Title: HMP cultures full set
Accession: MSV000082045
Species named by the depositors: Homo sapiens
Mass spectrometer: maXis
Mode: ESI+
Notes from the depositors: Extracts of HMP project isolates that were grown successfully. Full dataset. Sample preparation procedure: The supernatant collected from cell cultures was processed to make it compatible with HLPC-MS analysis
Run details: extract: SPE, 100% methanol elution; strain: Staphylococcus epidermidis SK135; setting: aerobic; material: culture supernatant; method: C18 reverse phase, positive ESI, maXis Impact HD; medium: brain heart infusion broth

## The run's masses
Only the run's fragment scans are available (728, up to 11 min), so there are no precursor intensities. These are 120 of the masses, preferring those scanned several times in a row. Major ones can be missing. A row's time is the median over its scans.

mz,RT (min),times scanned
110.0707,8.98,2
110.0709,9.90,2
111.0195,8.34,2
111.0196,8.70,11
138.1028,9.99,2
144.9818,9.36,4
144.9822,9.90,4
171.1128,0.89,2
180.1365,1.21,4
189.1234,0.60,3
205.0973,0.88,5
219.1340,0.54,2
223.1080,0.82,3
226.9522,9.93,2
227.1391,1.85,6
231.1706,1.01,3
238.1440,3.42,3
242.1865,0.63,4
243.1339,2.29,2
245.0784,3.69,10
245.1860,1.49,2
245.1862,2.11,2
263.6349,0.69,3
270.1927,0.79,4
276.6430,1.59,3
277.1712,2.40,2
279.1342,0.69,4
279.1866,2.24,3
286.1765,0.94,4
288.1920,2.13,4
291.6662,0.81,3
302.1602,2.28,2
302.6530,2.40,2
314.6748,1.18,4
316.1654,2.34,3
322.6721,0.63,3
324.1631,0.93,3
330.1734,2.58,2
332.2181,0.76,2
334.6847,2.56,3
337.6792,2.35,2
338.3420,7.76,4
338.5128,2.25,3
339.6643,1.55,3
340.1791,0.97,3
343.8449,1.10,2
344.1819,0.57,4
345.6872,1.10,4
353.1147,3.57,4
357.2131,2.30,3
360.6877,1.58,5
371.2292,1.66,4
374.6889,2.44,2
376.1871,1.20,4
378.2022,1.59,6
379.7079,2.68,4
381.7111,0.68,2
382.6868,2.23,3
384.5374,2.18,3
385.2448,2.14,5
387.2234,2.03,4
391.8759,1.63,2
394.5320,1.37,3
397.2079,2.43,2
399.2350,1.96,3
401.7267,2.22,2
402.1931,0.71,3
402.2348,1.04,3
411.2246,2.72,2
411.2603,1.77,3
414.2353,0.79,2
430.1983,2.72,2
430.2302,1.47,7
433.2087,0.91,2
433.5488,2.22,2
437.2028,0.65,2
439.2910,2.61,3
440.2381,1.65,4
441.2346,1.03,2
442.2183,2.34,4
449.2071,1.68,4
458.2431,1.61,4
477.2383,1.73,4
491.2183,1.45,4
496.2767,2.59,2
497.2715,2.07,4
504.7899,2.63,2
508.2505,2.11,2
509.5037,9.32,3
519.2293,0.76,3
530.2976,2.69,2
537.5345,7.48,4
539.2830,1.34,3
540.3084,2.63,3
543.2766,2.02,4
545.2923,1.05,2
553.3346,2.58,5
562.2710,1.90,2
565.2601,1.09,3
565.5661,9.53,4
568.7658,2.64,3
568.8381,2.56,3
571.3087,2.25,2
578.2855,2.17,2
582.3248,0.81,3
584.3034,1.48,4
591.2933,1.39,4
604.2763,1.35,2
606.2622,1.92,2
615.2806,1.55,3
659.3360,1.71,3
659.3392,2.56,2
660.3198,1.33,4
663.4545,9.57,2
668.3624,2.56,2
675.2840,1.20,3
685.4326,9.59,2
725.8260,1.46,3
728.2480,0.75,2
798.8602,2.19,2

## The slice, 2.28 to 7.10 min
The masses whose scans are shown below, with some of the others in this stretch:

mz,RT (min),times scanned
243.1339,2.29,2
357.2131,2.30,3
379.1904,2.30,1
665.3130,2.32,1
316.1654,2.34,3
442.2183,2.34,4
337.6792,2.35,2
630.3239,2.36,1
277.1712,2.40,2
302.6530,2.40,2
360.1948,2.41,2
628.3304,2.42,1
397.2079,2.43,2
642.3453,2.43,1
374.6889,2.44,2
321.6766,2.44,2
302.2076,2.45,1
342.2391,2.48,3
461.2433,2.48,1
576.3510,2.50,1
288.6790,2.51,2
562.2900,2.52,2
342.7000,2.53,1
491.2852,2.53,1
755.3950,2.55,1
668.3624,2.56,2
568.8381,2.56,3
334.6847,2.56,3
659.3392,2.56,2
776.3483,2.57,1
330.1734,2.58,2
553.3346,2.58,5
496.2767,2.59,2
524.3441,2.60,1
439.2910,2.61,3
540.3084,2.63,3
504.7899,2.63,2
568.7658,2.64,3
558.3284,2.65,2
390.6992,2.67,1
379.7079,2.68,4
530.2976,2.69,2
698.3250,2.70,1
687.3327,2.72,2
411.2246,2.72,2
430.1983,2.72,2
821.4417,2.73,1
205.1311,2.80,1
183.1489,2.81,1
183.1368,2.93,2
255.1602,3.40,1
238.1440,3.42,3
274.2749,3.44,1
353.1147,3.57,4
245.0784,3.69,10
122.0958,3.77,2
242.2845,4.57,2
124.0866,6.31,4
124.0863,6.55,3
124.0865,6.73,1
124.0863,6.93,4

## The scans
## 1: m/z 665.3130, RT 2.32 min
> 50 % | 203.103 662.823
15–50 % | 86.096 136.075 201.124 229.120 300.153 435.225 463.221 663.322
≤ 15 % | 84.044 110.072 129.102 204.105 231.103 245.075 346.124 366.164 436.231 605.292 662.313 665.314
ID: C30H45N6O11+; most likely C30H44N6O11 as [M+H]+. No structure assigned. Confidence 0.93. Class: Polypeptides.

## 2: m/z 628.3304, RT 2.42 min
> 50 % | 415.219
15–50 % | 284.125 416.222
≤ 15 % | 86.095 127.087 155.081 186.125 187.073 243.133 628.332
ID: C27H46N7O10+; most likely C27H45N7O10 as [M+H]+. No structure assigned. Confidence 0.97.
Chance of each structure for C27H45N7O10 [M+H]+:
CCC(C)C(NC(=O)C(CCC(=O)O)NC(=O)CNC(=O)C1CCCN1C(=O)C(NC(=O)C(N)CC(N)=O)C(C)C)C(=O)O (in silico) (0.08)
CC(C)CC(NC(=O)C(CCC(=O)O)NC(=O)CNC(=O)C1CCCN1C(=O)C(NC(=O)C(N)CC(N)=O)C(C)C)C(=O)O (in silico) (0.03)
something else (0.89)

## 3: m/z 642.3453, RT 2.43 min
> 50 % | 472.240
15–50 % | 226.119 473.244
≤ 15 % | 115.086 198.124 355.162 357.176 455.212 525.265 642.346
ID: C28H48N7O10+; most likely C28H47N7O10 as [M+H]+. No structure assigned. Confidence 0.98.

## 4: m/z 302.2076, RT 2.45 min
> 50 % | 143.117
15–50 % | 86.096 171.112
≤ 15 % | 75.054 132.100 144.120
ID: C14H28N3O4+; most likely C14H27N3O4 as [M+H]+. No structure assigned. Confidence 0.98.
Chance of each structure for C14H27N3O4 [M+H]+:
Gly-Ile-Ile, CCC(C)C(NC(=O)C(NC(=O)CN)C(C)CC)C(=O)O (0.17)
Gly-Leu-Ile, CCC(C)C(NC(=O)C(CC(C)C)NC(=O)CN)C(=O)O (0.05)
Gly-Ile-Leu, CCC(C)C(NC(=O)CN)C(=O)NC(CC(C)C)C(=O)O (0.04)
something else (0.74)

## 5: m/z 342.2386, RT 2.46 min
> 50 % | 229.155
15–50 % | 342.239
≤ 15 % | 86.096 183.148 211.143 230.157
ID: Fragment formulas: 229.155 C11H21N2O3+, 211.143 C11H19N2O2+. Neutral formula C17H31N3O4 ([M+H]+); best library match diprotin A, SMILES CC(CC)C(NC(=O)C1CCCN1C(=O)C(N)C(C)CC)C(=O)O. Regioisomers cannot be ruled out by MS2. (Carboxylic acids and derivatives)

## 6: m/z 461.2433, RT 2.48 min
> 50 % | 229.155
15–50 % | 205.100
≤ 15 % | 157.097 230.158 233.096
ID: Ion formula C20H37N4O6S+; adduct and structure open. Confidence 1.00. Class: Carboxylic acids and derivatives.

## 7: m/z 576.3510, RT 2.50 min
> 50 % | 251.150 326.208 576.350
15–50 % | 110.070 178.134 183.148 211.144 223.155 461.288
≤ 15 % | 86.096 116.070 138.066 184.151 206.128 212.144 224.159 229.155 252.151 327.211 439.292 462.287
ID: C28H46N7O6+; most likely C28H45N7O6 as [M+H]+. No structure assigned. Confidence 0.99. Class: Polypeptides.
Chance of each structure for C28H45N7O6 [M+H]+:
CC(C)CC(NC(=O)C1CCCN1C(=O)C(CC(C)C)NC(=O)C(N)Cc1cnc[nH]1)C(=O)N1CCCC1C(=O)O (0.13)
CCC(C)C(NC(=O)C1CCCN1C(=O)C(NC(=O)C(N)Cc1cnc[nH]1)C(C)CC)C(=O)N1CCCC1C(=O)O (in silico) (0.04)
CCC(C)C(NC(=O)C(N)Cc1cnc[nH]1)C(=O)N1CCCC1C(=O)NC(CC(C)C)C(=O)N1CCCC1C(=O)O (in silico) (0.03)
something else (0.80)

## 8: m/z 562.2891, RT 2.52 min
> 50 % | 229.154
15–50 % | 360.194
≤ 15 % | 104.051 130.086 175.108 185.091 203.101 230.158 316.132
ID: C24H44N5O8S+; most likely C24H43N5O8S as [M+H]+. No structure assigned. Confidence 0.91.

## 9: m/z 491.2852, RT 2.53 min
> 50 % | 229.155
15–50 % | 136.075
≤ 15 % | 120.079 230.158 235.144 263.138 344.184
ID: Fragment formulas: 229.155 C11H21N2O3+, 136.075 C8H10NO+. C25H39N4O6+; most likely C25H38N4O6 as [M+H]+. No structure assigned. Confidence 0.97. Class: Carboxylic acids and derivatives.
Chance of each structure for C25H38N4O6 [M+H]+:
tyrosyl-l-valyl-l-prolyl-l-leucine, CC(C)CC(NC(=O)C1CCCN1C(=O)C(NC(=O)C(N)Cc1ccc(O)cc1)C(C)C)C(=O)O (0.46)
CCC(C)C(NC(=O)C1CCCN1C(=O)C(NC(=O)C(N)Cc1ccc(O)cc1)C(C)C)C(=O)O (in silico) (0.09)
something else (0.45)

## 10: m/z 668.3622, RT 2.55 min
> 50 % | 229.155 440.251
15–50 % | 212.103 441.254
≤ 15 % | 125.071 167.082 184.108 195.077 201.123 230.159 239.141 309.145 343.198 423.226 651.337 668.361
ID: C30H50N7O10+; most likely C30H49N7O10 as [M+H]+. No structure assigned. Confidence 0.98. Class: Peptidomimetics.

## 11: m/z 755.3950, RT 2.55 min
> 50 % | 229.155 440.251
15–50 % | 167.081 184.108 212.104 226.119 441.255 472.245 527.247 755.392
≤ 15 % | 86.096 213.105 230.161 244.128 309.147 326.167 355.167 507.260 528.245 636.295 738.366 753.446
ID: C33H55N8O12+; most likely C33H54N8O12 as [M+H]+. No structure assigned. Confidence 0.95.

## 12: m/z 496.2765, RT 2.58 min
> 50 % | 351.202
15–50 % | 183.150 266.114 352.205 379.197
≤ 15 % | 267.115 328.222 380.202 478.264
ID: C23H38N5O7+; most likely C23H37N5O7 as [M+H]+. No structure assigned. Confidence 0.98. Class: Polypeptides.
Chance of each structure for C23H37N5O7 [M+H]+:
CCC(C)C(NC(=O)C1CCCN1C(=O)CNC(=O)C1CCC(=O)N1)C(=O)NC(C(=O)O)C(C)C (in silico) (0.15)
CC(C)CC(NC(=O)C1CCCN1C(=O)CNC(=O)C1CCC(=O)N1)C(=O)NC(C(=O)O)C(C)C (in silico) (0.04)
something else (0.81)

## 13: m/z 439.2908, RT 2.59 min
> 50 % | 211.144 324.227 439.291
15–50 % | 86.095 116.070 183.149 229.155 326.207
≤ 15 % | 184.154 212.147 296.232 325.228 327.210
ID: C22H39N4O5+; most likely C22H38N4O5 as [M+H]+. No structure assigned. Confidence 0.98. Class: Polypeptides.
Chance of each structure for C22H38N4O5 [M+H]+:
CC(C)CC(N)C(=O)N1CCCC1C(=O)NC(CC(C)C)C(=O)N1CCCC1C(=O)O (in silico) (0.07)
CCC(C)C(N)C(=O)N1CCCC1C(=O)NC(CC(C)C)C(=O)N1CCCC1C(=O)O (in silico) (0.04)
CCC(C)C(NC(=O)C1CCCN1C(=O)C(N)CC(C)C)C(=O)N1CCCC1C(=O)O (in silico) (0.03)
something else (0.86)

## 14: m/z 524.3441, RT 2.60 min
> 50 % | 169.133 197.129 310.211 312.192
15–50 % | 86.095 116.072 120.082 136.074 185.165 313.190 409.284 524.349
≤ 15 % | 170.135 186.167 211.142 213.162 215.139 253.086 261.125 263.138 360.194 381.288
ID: C26H46N5O6+; most likely C26H45N5O6 as [M+H]+. No structure assigned. Confidence 0.93. Class: Polypeptides.
Chance of each structure for C26H45N5O6 [M+H]+:
CC(C)CC(NC(=O)C(N)C(C)C)C(=O)N1CCCC1C(=O)NC(C(=O)N1CCCC1C(=O)O)C(C)C (0.45)
CCC(C)C(NC(=O)C(N)C(C)C)C(=O)N1CCCC1C(=O)NC(C(=O)N1CCCC1C(=O)O)C(C)C (in silico) (0.05)
something else (0.50)

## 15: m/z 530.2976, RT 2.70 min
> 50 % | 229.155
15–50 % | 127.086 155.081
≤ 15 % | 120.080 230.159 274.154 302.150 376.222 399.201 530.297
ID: Peaks explained: 229.155 C11H21N2O3+, 155.081 C7H11N2O2+. C27H40N5O6+; most likely C27H39N5O6 as [M+H]+. No structure assigned. Confidence 0.98. Class: Polypeptides.
Chance of each structure for C27H39N5O6 [M+H]+:
CCC(C)C(NC(=O)C1CCCN1C(=O)C(Cc1ccccc1)NC(=O)C1CCCN1C(=O)CN)C(=O)O (0.49)
CC(C)CC(NC(=O)C1CCCN1C(=O)C(Cc1ccccc1)NC(=O)C1CCCN1C(=O)CN)C(=O)O (0.21)
something else (0.30)

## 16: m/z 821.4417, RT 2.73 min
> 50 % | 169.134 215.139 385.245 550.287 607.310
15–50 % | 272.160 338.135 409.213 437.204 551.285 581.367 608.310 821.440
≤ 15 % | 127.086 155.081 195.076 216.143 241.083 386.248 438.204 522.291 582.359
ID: C38H61N8O12+; most likely C38H60N8O12 as [M+H]+. No structure assigned. Confidence 0.92.
Chance of each structure for C38H60N8O12 [M+H]+:
CC(C)CC(NC(=O)C(NC(=O)C1CCCN1C(=O)C(CCC(=O)O)NC(=O)C1CCC(=O)N1)C(C)C)C(=O)NCC(=O)N1CCCC1C(=O)NC(C(=O)O)C(C)C (in silico) (0.20)
something else (0.80)

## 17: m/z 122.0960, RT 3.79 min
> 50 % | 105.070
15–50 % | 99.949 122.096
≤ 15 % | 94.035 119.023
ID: Ion formula C8H12N+; adduct and structure open. Confidence 1.00.

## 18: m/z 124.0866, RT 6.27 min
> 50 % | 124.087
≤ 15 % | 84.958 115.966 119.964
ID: Ion formula probably C6H10N3+.

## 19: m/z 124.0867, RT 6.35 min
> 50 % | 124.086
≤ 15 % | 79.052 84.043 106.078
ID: C6H10N3+; most likely C6H9N3 as [M+H]+. No structure assigned.

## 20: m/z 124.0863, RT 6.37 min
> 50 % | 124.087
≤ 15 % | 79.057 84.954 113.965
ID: Ion formula probably C6H10N3+.

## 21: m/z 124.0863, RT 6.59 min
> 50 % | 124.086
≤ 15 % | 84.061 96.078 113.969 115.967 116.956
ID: Ion formula C6H10N3+; adduct and structure open. This scan alone may not settle the call.

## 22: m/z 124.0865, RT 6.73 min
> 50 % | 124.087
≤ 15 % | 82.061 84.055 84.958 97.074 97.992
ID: Mass differences fit HCN to 97.074. C6H10N3+; most likely C6H9N3 as [M+H]+. No structure assigned.

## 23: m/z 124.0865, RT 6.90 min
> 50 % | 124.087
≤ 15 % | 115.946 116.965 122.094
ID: Ion formula probably C6H10N3+.

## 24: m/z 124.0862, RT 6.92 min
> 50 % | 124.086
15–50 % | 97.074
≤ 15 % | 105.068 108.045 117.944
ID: Ion formula probably C6H10N3+. This scan alone may not settle the call.

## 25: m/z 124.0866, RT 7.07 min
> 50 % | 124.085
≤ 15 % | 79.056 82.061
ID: Ion formula C6H10N3+; adduct and structure open. This scan alone may not settle the call.

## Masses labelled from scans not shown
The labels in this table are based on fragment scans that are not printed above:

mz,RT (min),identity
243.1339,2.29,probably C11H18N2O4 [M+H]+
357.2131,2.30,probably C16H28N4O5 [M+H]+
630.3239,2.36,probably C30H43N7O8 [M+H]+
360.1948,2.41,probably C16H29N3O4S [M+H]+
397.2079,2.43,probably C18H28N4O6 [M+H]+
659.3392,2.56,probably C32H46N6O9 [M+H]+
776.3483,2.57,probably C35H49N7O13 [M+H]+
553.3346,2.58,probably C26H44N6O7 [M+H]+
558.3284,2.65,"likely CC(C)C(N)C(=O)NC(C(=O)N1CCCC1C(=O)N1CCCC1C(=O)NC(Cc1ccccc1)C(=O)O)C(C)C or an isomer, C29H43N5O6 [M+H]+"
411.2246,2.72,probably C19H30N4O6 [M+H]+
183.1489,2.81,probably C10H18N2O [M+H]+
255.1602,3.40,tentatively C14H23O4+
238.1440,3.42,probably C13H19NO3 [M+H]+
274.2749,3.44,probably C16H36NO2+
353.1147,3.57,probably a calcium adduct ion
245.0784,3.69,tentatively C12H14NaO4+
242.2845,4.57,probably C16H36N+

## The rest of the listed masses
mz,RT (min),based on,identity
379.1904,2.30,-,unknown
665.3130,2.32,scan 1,probably C30H44N6O11 [M+H]+
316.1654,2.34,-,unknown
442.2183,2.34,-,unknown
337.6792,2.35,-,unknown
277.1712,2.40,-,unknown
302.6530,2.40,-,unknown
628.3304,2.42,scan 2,probably C27H45N7O10 [M+H]+
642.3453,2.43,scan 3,probably C28H47N7O10 [M+H]+
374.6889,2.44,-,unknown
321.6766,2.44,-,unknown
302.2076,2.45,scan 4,probably C14H27N3O4 [M+H]+
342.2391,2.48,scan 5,"putatively diprotin A or an isomer, C17H31N3O4 [M+H]+"
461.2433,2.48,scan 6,C20H37N4O6S+
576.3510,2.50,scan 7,probably C28H45N7O6 [M+H]+
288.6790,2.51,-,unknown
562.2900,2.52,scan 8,probably C24H43N5O8S [M+H]+
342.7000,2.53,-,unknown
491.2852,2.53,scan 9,probably C25H38N4O6 [M+H]+
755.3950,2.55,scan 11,probably C33H54N8O12 [M+H]+
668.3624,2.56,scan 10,probably C30H49N7O10 [M+H]+
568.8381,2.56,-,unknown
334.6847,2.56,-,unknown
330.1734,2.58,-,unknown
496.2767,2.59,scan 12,probably C23H37N5O7 [M+H]+
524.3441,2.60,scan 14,probably C26H45N5O6 [M+H]+
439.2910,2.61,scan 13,probably C22H38N4O5 [M+H]+
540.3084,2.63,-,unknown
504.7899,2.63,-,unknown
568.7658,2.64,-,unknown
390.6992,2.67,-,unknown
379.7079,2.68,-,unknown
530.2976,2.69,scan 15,probably C27H39N5O6 [M+H]+
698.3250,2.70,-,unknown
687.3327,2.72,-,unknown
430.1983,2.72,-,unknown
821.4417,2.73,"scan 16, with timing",probably [2M+H]+ of the molecule that gives 411.2246 (C19H30N4O6)
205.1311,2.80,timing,probably [M+Na]+ of the molecule that gives 183.1489 (C10H18N2O)
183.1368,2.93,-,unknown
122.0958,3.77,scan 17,C8H12N+
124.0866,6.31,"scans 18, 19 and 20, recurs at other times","probably C6H9N3 [M+H]+ (perhaps background, or a peak's tail)"
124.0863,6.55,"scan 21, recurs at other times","probably C6H10N3+ (perhaps background, or a peak's tail)"
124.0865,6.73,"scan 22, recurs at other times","probably C6H9N3 [M+H]+ (perhaps background, or a peak's tail)"
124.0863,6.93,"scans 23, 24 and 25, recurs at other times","tentatively C6H10N3+ (perhaps background, or a peak's tail)"

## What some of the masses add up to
- At 2.72 min, 2 masses probably come from one molecule, C19H30N4O6: 411.2246 [M+H]+ and 821.4417 [2M+H]+.
- At 2.81 min, 2 masses probably come from one molecule, C10H18N2O: 183.1489 [M+H]+ and 205.1311 [M+Na]+.